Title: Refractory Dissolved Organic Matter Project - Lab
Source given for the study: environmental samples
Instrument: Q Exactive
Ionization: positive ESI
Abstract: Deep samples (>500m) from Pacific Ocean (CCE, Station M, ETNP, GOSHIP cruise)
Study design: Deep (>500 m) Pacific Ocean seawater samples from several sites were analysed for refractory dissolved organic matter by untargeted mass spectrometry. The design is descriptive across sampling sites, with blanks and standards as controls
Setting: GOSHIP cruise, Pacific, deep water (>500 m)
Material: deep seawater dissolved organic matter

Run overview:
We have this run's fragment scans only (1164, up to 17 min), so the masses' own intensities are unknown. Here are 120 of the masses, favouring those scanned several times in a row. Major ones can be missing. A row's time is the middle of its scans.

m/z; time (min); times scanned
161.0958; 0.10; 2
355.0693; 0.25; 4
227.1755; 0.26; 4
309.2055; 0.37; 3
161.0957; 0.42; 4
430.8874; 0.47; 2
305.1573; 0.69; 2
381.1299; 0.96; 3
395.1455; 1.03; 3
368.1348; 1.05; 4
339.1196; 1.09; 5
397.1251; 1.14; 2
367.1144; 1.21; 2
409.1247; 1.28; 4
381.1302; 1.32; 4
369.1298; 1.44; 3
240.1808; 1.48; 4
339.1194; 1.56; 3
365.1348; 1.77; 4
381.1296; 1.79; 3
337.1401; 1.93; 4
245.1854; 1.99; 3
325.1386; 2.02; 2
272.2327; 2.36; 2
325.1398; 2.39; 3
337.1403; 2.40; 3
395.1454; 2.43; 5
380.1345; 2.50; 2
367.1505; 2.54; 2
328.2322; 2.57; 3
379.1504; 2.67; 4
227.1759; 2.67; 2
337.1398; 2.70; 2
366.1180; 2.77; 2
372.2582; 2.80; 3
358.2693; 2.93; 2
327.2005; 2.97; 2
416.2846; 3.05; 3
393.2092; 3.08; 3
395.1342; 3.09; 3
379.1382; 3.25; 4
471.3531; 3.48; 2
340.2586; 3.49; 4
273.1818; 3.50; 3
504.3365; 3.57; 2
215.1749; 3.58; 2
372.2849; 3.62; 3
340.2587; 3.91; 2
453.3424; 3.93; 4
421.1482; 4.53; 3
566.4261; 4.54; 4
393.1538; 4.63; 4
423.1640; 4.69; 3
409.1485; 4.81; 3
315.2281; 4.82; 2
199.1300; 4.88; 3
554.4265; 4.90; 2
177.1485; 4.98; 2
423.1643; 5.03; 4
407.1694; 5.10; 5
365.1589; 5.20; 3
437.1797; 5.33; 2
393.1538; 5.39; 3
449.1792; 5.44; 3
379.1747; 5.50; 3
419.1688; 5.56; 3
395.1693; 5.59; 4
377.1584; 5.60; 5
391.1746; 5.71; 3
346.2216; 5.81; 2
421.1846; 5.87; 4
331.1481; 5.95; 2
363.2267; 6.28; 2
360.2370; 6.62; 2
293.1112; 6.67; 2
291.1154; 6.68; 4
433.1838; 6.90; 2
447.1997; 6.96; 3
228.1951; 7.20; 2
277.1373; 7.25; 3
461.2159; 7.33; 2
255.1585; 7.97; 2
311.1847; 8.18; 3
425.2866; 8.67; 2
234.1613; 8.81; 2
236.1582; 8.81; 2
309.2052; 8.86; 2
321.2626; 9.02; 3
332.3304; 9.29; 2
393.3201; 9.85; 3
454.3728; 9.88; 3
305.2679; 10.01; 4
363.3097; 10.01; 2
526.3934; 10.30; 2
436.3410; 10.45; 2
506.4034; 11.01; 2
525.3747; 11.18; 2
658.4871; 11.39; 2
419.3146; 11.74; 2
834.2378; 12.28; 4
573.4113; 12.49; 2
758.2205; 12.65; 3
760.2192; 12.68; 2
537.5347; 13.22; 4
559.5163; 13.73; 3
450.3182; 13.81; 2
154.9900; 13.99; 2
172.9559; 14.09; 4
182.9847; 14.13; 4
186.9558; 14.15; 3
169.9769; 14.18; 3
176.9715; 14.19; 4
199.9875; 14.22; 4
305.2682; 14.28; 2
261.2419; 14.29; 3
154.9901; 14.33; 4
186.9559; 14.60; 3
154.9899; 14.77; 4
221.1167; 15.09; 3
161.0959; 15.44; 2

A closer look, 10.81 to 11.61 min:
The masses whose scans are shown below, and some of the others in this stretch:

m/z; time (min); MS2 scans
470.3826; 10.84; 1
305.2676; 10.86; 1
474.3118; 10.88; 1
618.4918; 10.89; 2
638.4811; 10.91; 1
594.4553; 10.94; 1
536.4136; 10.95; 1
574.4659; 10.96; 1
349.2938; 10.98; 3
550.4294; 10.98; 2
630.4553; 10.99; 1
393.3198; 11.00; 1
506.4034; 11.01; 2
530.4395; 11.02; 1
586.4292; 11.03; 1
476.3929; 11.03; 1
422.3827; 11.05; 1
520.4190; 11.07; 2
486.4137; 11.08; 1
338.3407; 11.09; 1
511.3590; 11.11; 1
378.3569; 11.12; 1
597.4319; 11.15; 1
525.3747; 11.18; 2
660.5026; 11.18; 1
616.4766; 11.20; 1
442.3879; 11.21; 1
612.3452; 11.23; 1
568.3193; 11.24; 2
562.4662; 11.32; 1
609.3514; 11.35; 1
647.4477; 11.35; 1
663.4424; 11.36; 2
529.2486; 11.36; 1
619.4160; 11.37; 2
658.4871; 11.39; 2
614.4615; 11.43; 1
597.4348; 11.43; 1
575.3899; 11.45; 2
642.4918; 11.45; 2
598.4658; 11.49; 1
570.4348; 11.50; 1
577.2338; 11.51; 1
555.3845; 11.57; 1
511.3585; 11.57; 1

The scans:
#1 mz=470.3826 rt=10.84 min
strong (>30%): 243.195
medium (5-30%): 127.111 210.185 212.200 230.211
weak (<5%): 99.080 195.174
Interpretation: Ion formula probably C27H52NO5+.
Annotated peaks:
  m/z 243.195 C14H27O3+
  m/z 230.211 C13H28NO2+
  m/z 212.200 C13H26NO+
  m/z 210.185 C13H24NO+
  m/z 195.174 C13H23O+
  m/z 127.111 C8H15O+
  m/z 99.080 C6H11O+

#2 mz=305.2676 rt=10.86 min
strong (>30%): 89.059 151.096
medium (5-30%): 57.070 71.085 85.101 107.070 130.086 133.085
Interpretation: [M+H]+ of C17H36O4; probably 2-[2-(2-undecoxyethoxy)ethoxy]ethanol, CCCCCCCCCCCOCCOCCOCCO or a near isomer.
Annotated peaks:
  m/z 151.096 C6H15O4+ (C11H22 lost)
  m/z 107.070 C4H11O3+ (C13H26O lost)
  m/z 85.101 C6H13+
  m/z 71.085 C5H11+
  m/z 57.070 C4H9+

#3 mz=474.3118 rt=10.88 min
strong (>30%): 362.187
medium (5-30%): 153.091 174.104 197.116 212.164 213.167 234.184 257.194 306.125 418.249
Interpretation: Ion formula probably C28H45NO3P+. A better scan would help confirm this.
Ranked candidates for C28H44NO3P [M+H]+:
  CC(C)(C)c1ccc(OP(N)(=O)Oc2ccc(C(C)(C)C)cc2C(C)(C)C)c(C(C)(C)C)c1 (in silico) 11%
  other 89%
Annotated peaks:
  m/z 418.249 C24H37NO3P+ (C4H8 lost)
  m/z 362.187 C20H29NO3P+ (C8H16 lost)
  m/z 306.125 C16H21NO3P+ (C12H24 lost)

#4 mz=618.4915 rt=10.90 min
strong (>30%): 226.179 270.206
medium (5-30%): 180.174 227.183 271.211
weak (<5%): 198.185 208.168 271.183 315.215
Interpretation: Tentative formulas, best first: C34H68NO8+ 0.45.

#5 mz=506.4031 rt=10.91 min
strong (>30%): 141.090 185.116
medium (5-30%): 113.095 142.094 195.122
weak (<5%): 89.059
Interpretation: Ion formula probably C27H56NO7+. A better scan would help confirm this.
Annotated peaks:
  m/z 195.122 C8H19O5+
  m/z 185.116 C10H17O3+
  m/z 141.090 C8H13O2+
  m/z 113.095 C7H13O+

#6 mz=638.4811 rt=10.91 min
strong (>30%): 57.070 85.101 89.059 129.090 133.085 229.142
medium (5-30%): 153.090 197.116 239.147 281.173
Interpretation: Tentative formulas, best first: C33H68NO10+ 0.28. Low-mass fragments fit 153.090 C9H13O2+, 133.085 C6H13O3+, 129.090 C7H13O2+, 89.059 C4H9O2+, 85.101 C6H13+, 57.070 C4H9+.

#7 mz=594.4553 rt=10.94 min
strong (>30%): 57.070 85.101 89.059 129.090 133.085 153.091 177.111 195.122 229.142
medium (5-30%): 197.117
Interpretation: Tentative formulas, best first: C31H64NO9+ 0.52. If right, neutral C31H60O9, [M+NH4]+. If C31H64NO9+: peaks explained: 229.142 C12H21O4+, 197.117 C11H17O3+, 195.122 C8H19O5+, 153.091 C9H13O2+, 129.090 C7H13O2+, 85.101 C6H13+, 57.070 C4H9+.

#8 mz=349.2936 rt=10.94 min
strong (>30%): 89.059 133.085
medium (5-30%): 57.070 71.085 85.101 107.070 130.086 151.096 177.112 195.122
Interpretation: Likely formula C19H40O5 ([M+H]+, ion C19H41O5+).
Annotated peaks:
  m/z 195.122 C8H19O5+ (C11H22 lost)
  m/z 151.096 C6H15O4+ (C13H26O lost)
  m/z 107.070 C4H11O3+
  m/z 85.101 C6H13+
  m/z 71.085 C5H11+
  m/z 57.070 C4H9+

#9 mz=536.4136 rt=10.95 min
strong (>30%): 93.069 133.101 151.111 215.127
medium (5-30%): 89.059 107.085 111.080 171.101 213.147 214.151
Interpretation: Tentative formulas, best first: C28H58NO8+ 0.69. If right, neutral C28H54O8, [M+NH4]+. If C28H58NO8+: fragments: 215.127 C11H19O4+, 213.147 C12H21O3+, 171.101 C9H15O3+, 151.111 C10H15O+, 133.101 C10H13+, 111.080 C7H11O+, 107.085 C8H11+, 93.069 C7H9+.

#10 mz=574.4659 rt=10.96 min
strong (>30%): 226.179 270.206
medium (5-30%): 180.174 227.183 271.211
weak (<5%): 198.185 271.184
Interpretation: Ion formula probably C32H64NO7+.
Annotated peaks:
  m/z 270.206 C15H28NO3+
  m/z 226.179 C13H24NO2+
  m/z 198.185 C12H24NO+
  m/z 180.174 C12H22N+

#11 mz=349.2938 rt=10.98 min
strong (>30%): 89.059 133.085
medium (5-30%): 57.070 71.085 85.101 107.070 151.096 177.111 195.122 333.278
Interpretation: Likely formula C19H40O5 ([M+H]+, ion C19H41O5+).
Annotated peaks:
  m/z 195.122 C8H19O5+ (C11H22 lost)
  m/z 151.096 C6H15O4+ (C13H26O lost)
  m/z 107.070 C4H11O3+
  m/z 85.101 C6H13+
  m/z 71.085 C5H11+
  m/z 57.070 C4H9+

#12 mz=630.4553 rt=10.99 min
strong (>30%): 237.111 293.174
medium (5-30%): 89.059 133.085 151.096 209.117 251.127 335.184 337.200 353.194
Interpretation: Tentative formulas, best first: C34H64NO9+ 0.75. If C34H64NO9+: fragments: 337.200 C19H29O5+, 335.184 C19H27O5+, 293.174 C17H25O4+, 251.127 C14H19O4+, 237.111 C13H17O4+, 209.117 C12H17O3+, 151.096 C6H15O4+.

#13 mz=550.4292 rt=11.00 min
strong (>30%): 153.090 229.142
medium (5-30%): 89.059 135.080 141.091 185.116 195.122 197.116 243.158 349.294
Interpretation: Tentative formulas, best first: C29H60NO8+ 0.54. If right, neutral C29H56O8, [M+NH4]+. If C29H60NO8+: fragments: 349.294 C19H41O5+, 243.158 C13H23O4+, 229.142 C12H21O4+, 197.116 C11H17O3+, 195.122 C8H19O5+, 185.116 C10H17O3+, 153.090 C9H13O2+, 141.091 C8H13O2+, 135.080 C9H11O+.

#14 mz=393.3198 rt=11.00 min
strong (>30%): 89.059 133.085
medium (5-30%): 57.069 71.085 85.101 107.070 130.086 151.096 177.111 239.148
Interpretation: [M+H]+ of C21H44O6; probably 2-[2-[2-[2-(2-undecoxyethoxy)ethoxy]ethoxy]ethoxy]ethanol, CCCCCCCCCCCOCCOCCOCCOCCOCCO or a near isomer.
Annotated peaks:
  m/z 239.148 C10H23O6+ (C11H22 lost)
  m/z 151.096 C6H15O4+
  m/z 107.070 C4H11O3+
  m/z 85.101 C6H13+
  m/z 71.085 C5H11+
  m/z 57.069 C4H9+

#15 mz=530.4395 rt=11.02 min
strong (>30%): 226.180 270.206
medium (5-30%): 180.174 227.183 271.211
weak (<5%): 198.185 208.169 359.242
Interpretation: Likely formula C30H59NO6 ([M+H]+, ion C30H60NO6+).
Annotated peaks:
  m/z 359.242 C19H35O6+ (C11H25N lost)
  m/z 270.206 C15H28NO3+
  m/z 226.180 C13H24NO2+
  m/z 208.169 C13H22NO+
  m/z 198.185 C12H24NO+
  m/z 180.174 C12H22N+

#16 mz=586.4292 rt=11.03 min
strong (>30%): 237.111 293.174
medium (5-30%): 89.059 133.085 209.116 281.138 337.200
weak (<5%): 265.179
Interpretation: Tentative formulas, best first: C32H60NO8+ 0.73. If C32H60NO8+: assigned product ions: 293.174 C17H25O4+, 281.138 C15H21O5+, 265.179 C16H25O3+, 237.111 C13H17O4+, 209.116 C12H17O3+.

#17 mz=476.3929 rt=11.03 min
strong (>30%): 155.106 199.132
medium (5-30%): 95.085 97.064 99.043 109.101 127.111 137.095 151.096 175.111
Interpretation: Likely formula C26H50O6 ([M+NH4]+, ion C26H54NO6+). A better scan would help confirm this.
Annotated peaks:
  m/z 199.132 C11H19O3+
  m/z 175.111 C12H15O+
  m/z 155.106 C9H15O2+
  m/z 151.096 C6H15O4+
  m/z 137.095 C9H13O+
  m/z 127.111 C8H15O+
  m/z 109.101 C8H13+
  m/z 99.043 C5H7O2+
  m/z 97.064 C6H9O+
  m/z 95.085 C7H11+

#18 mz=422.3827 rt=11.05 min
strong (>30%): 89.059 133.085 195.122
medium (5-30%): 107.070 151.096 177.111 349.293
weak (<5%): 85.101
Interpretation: Likely formula C23H48O5 ([M+NH4]+, ion C23H52NO5+).
Ranked candidates for C23H48O5 [M+NH4]+:
  2-[2-[2-(2-pentadecoxyethoxy)ethoxy]ethoxy]ethanol, CCCCCCCCCCCCCCCOCCOCCOCCOCCO 52%
  other 48%
Annotated peaks:
  m/z 349.293 C19H41O5+ (C4H11N lost)
  m/z 195.122 C8H19O5+
  m/z 151.096 C6H15O4+
  m/z 107.070 C4H11O3+
  m/z 85.101 C6H13+

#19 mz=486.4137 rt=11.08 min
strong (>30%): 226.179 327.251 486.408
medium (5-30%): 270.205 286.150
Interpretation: The ion is C28H56NO5+.
Annotated peaks:
  m/z 486.408 C28H56NO5+ precursor
  m/z 327.251 C19H35O4+ (C9H21NO lost)
  m/z 270.205 C15H28NO3+
  m/z 226.179 C13H24NO2+

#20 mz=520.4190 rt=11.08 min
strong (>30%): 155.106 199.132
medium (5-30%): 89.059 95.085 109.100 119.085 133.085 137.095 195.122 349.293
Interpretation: Likely formula C28H54O7 ([M+NH4]+, ion C28H58NO7+). A better scan would help confirm this.
Annotated peaks:
  m/z 349.293 C19H41O5+ (C9H17NO2 lost)
  m/z 199.132 C11H19O3+
  m/z 195.122 C8H19O5+
  m/z 155.106 C9H15O2+
  m/z 137.095 C9H13O+
  m/z 119.085 C9H11+
  m/z 109.100 C8H13+
  m/z 95.085 C7H11+

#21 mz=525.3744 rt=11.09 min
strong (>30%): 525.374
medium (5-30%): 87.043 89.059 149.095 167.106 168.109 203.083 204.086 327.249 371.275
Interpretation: Tentative formulas, best first: C28H54NaO7+ 0.18. Low-mass fragments fit 167.106 C10H15O2+, 149.095 C10H13O+, 89.059 C4H9O2+, 87.043 C4H7O2+.

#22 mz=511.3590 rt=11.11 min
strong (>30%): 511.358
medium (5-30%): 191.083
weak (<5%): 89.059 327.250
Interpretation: Ion formula probably C27H52NaO7+.
Annotated peaks:
  m/z 511.358 C27H52NaO7+ precursor
  m/z 327.250 C17H36NaO4+ (C10H16O3 lost)

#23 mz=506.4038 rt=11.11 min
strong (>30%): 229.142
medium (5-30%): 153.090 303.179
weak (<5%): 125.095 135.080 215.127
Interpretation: Likely formula C27H52O7 ([M+NH4]+, ion C27H56NO7+).
Annotated peaks:
  m/z 229.142 C12H21O4+
  m/z 215.127 C11H19O4+
  m/z 153.090 C9H13O2+
  m/z 135.080 C9H11O+
  m/z 125.095 C8H13O+

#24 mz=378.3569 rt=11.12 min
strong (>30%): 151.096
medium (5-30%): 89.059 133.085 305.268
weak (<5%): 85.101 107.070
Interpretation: [M+NH4]+ of C21H44O4; a weak lead is 2-[2-(2-pentadecoxyethoxy)ethoxy]ethanol, CCCCCCCCCCCCCCCOCCOCCOCCO or something close to it. Class: Organooxygen compounds.
Annotated peaks:
  m/z 305.268 C17H37O4+ (C4H11N lost)
  m/z 151.096 C6H15O4+
  m/z 107.070 C4H11O3+
  m/z 85.101 C6H13+

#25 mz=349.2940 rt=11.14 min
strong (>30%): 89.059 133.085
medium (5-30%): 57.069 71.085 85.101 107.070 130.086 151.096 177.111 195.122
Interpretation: Likely formula C19H40O5 ([M+H]+, ion C19H41O5+).
Annotated peaks:
  m/z 195.122 C8H19O5+ (C11H22 lost)
  m/z 151.096 C6H15O4+ (C13H26O lost)
  m/z 107.070 C4H11O3+
  m/z 85.101 C6H13+
  m/z 71.085 C5H11+
  m/z 57.069 C4H9+

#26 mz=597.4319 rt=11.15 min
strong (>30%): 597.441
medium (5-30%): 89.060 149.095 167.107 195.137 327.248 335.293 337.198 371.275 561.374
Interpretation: Low-mass fragments fit 149.095 C10H13O+, 89.060 C4H9O2+.

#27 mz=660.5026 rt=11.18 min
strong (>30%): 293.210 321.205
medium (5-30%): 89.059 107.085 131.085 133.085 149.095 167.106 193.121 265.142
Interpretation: Low-mass fragments fit 167.106 C10H15O2+, 149.095 C10H13O+, 133.085 C6H13O3+, 131.085 C10H11+, 107.085 C8H11+, 89.059 C4H9O2+.

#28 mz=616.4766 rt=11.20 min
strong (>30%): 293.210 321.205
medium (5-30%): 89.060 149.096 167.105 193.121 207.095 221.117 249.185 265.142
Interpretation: Low-mass fragments fit 89.060 C4H9O2+.

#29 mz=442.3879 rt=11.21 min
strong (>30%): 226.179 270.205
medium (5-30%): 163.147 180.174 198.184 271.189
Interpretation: The ion is C26H52NO4+.
Annotated peaks:
  m/z 271.189 C15H27O4+ (C11H25N lost)
  m/z 270.205 C15H28NO3+ (C11H24O lost)
  m/z 226.179 C13H24NO2+
  m/z 198.184 C12H24NO+
  m/z 180.174 C12H22N+
  m/z 163.147 C12H19+

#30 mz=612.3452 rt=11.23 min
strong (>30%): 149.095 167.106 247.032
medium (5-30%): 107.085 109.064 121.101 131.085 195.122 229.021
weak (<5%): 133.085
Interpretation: Low-mass fragments fit 167.106 C10H15O2+, 149.095 C10H13O+, 131.085 C10H11+, 121.101 C9H13+, 109.064 C7H9O+, 107.085 C8H11+.

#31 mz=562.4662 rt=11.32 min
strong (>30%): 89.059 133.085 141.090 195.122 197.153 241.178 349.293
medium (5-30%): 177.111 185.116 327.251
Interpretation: Likely formula C31H60O7 ([M+NH4]+, ion C31H64NO7+).
Annotated peaks:
  m/z 349.293 C19H41O5+
  m/z 241.178 C14H25O3+
  m/z 197.153 C12H21O2+
  m/z 195.122 C8H19O5+
  m/z 185.116 C10H17O3+
  m/z 141.090 C8H13O2+

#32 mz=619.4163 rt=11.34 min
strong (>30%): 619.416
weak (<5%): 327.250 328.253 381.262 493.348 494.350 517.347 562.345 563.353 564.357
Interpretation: Ion formula probably C34H60NaO8+.
Annotated peaks:
  m/z 619.416 C34H60NaO8+ precursor
  m/z 563.353 C30H52NaO8+ (C4H8 lost)
  m/z 562.345 C30H51NaO8+•
  m/z 517.347 C29H50NaO6+ (C5H10O2 lost)
  m/z 493.348 C27H50NaO6+ (C7H10O2 lost)
  m/z 381.262 C22H37O5+
  m/z 327.250 C17H36NaO4+

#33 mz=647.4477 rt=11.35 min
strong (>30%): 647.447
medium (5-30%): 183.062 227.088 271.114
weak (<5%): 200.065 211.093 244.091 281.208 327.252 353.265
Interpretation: Ion formula probably C36H64NaO8+.
Annotated peaks:
  m/z 647.447 C36H64NaO8+ precursor
  m/z 353.265 C19H38NaO4+
  m/z 327.252 C19H35O4+
  m/z 281.208 C15H30NaO3+
  m/z 271.114 C11H20NaO6+
  m/z 227.088 C9H16NaO5+
  m/z 211.093 C9H16NaO4+
  m/z 183.062 C7H12NaO4+

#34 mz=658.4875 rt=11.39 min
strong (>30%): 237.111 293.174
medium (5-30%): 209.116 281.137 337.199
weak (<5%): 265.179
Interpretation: Tentative formulas, best first: C36H68NO9+ 0.85. If C36H68NO9+: assigned ions: 337.199 C19H29O5+, 293.174 C17H25O4+, 281.137 C15H21O5+, 265.179 C16H25O3+, 237.111 C13H17O4+, 209.116 C12H17O3+.

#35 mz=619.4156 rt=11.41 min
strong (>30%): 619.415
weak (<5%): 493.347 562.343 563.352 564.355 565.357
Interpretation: Ion formula probably C34H60NaO8+.
Annotated peaks:
  m/z 619.415 C34H60NaO8+ precursor
  m/z 563.352 C30H52NaO8+ (C4H8 lost)
  m/z 562.343 C30H51NaO8+•
  m/z 493.347 C27H50NaO6+ (C7H10O2 lost)

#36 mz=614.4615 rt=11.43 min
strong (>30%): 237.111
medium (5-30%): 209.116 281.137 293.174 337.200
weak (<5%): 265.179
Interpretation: Likely formula C34H60O8 ([M+NH4]+, ion C34H64NO8+).
Annotated peaks:
  m/z 337.200 C19H29O5+
  m/z 293.174 C17H25O4+
  m/z 281.137 C15H21O5+
  m/z 265.179 C16H25O3+
  m/z 237.111 C13H17O4+
  m/z 209.116 C12H17O3+

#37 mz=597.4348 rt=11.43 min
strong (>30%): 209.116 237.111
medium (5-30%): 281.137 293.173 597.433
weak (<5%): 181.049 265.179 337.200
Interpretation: Elutes with scan 36, and the two masses fit one molecule, C34H60O8, as [M+NH4]+ there and [M+H]+ here. So this ion is probably C34H61O8+.
Annotated peaks:
  m/z 597.433 C34H61O8+ precursor
  m/z 337.200 C19H29O5+
  m/z 293.173 C17H25O4+
  m/z 281.137 C15H21O5+
  m/z 265.179 C16H25O3+
  m/z 237.111 C13H17O4+
  m/z 209.116 C12H17O3+
  m/z 181.049 C9H9O4+

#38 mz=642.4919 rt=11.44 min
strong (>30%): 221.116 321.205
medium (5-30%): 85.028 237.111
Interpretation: Ion formula probably C36H68NO8+.
Annotated peaks:
  m/z 321.205 C19H29O4+
  m/z 237.111 C13H17O4+
  m/z 221.116 C13H17O3+
  m/z 85.028 C4H5O2+

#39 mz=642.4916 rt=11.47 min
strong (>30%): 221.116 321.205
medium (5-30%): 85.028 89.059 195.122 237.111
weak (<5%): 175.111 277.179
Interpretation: Likely formula C36H64O8 ([M+NH4]+, ion C36H68NO8+).
Annotated peaks:
  m/z 321.205 C19H29O4+
  m/z 277.179 C17H25O3+
  m/z 237.111 C13H17O4+
  m/z 221.116 C13H17O3+
  m/z 195.122 C8H19O5+
  m/z 175.111 C12H15O+
  m/z 85.028 C4H5O2+

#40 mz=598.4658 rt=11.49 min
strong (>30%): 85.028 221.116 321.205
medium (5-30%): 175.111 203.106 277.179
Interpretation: Ion formula probably C34H64NO7+.
Annotated peaks:
  m/z 321.205 C19H29O4+
  m/z 277.179 C17H25O3+
  m/z 221.116 C13H17O3+
  m/z 203.106 C13H15O2+
  m/z 175.111 C12H15O+
  m/z 85.028 C4H5O2+

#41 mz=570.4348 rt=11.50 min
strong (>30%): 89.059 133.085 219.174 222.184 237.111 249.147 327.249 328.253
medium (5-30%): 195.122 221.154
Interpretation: Ion formula probably C32H60NO7+.
Annotated peaks:
  m/z 249.147 C15H21O3+
  m/z 237.111 C13H17O4+
  m/z 222.184 C14H24NO+
  m/z 219.174 C15H23O+
  m/z 195.122 C8H19O5+

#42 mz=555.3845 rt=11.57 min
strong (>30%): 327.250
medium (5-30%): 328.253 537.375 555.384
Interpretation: No confident match or formula.

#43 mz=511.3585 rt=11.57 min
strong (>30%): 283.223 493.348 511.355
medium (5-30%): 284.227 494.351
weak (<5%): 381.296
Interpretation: Tentative formulas, best first: C27H52NaO7+ 0.64. If right, neutral C27H52O7, [M+Na]+. If C27H52NaO7+: fragment formulas: 493.348 C27H50NaO6+, 381.296 C21H42NaO4+, 283.223 C15H32NaO3+. Losses from the precursor: H2O to 493.348.

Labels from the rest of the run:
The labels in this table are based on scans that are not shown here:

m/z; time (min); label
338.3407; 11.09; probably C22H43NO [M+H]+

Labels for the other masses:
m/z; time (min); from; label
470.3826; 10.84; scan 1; tentatively C27H52NO5+
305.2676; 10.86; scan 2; likely 2-[2-(2-undecoxyethoxy)ethoxy]ethanol or an isomer, C17H36O4 [M+H]+, usually a lab contaminant
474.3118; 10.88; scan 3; tentatively C28H45NO3P+
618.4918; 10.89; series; likely an ethoxylated polymer, in a series 44.026 Da apart in neutral mass
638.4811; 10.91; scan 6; unknown
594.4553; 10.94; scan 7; unknown
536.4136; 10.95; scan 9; unknown
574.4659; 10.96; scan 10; tentatively C32H64NO7+, in a PEG-type series, so probably a contaminant
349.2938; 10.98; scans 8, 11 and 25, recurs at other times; probably C19H40O5 [M+H]+ (perhaps background, or a peak's tail)
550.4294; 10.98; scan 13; unknown
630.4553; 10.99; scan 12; unknown
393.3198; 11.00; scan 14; likely 2-[2-[2-[2-(2-undecoxyethoxy)ethoxy]ethoxy]ethoxy]ethanol or an isomer, C21H44O6 [M+H]+, usually a lab contaminant
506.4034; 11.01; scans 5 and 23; probably C27H52O7 [M+NH4]+
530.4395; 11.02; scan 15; probably C30H59NO6 [M+H]+, in a PEG-type series, so probably a contaminant
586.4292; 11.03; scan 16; unknown
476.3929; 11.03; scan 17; probably C26H50O6 [M+NH4]+
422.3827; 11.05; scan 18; probably C23H48O5 [M+NH4]+
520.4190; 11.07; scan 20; probably C28H54O7 [M+NH4]+
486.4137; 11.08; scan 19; C28H56NO5+, in a PEG-type series, so probably a contaminant
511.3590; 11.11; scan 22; tentatively C27H52NaO7+
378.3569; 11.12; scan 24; tentatively 2-[2-(2-pentadecoxyethoxy)ethoxy]ethanol or an isomer, C21H44O4 [M+NH4]+, usually a lab contaminant
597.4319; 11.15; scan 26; unknown
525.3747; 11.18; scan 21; unknown
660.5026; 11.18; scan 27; unknown
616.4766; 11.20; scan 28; unknown
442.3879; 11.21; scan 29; C26H52NO4+, in a PEG-type series, so probably a contaminant
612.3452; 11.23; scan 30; unknown
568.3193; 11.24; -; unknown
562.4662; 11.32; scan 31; probably C31H60O7 [M+NH4]+
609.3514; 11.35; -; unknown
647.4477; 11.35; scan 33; tentatively C36H64NaO8+
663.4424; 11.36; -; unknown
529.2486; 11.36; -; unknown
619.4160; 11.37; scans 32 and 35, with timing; probably [M+Na]+ of the molecule that gives 614.4615 (C34H60O8)
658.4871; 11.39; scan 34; unknown
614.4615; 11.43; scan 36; probably C34H60O8 [M+NH4]+
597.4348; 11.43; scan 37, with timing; probably [M+H]+ of the molecule that gives 614.4615 (C34H60O8)
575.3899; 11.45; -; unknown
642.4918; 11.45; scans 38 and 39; probably C36H64O8 [M+NH4]+
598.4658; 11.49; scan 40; tentatively C34H64NO7+
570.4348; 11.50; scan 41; tentatively C32H60NO7+
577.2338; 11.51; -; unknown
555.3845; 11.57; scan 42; unknown
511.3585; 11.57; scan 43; unknown

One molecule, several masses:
- At 11.43 min, 3 masses probably come from one molecule, C34H60O8: 614.4615 [M+NH4]+, 597.4348 [M+H]+ and 619.4160 [M+Na]+.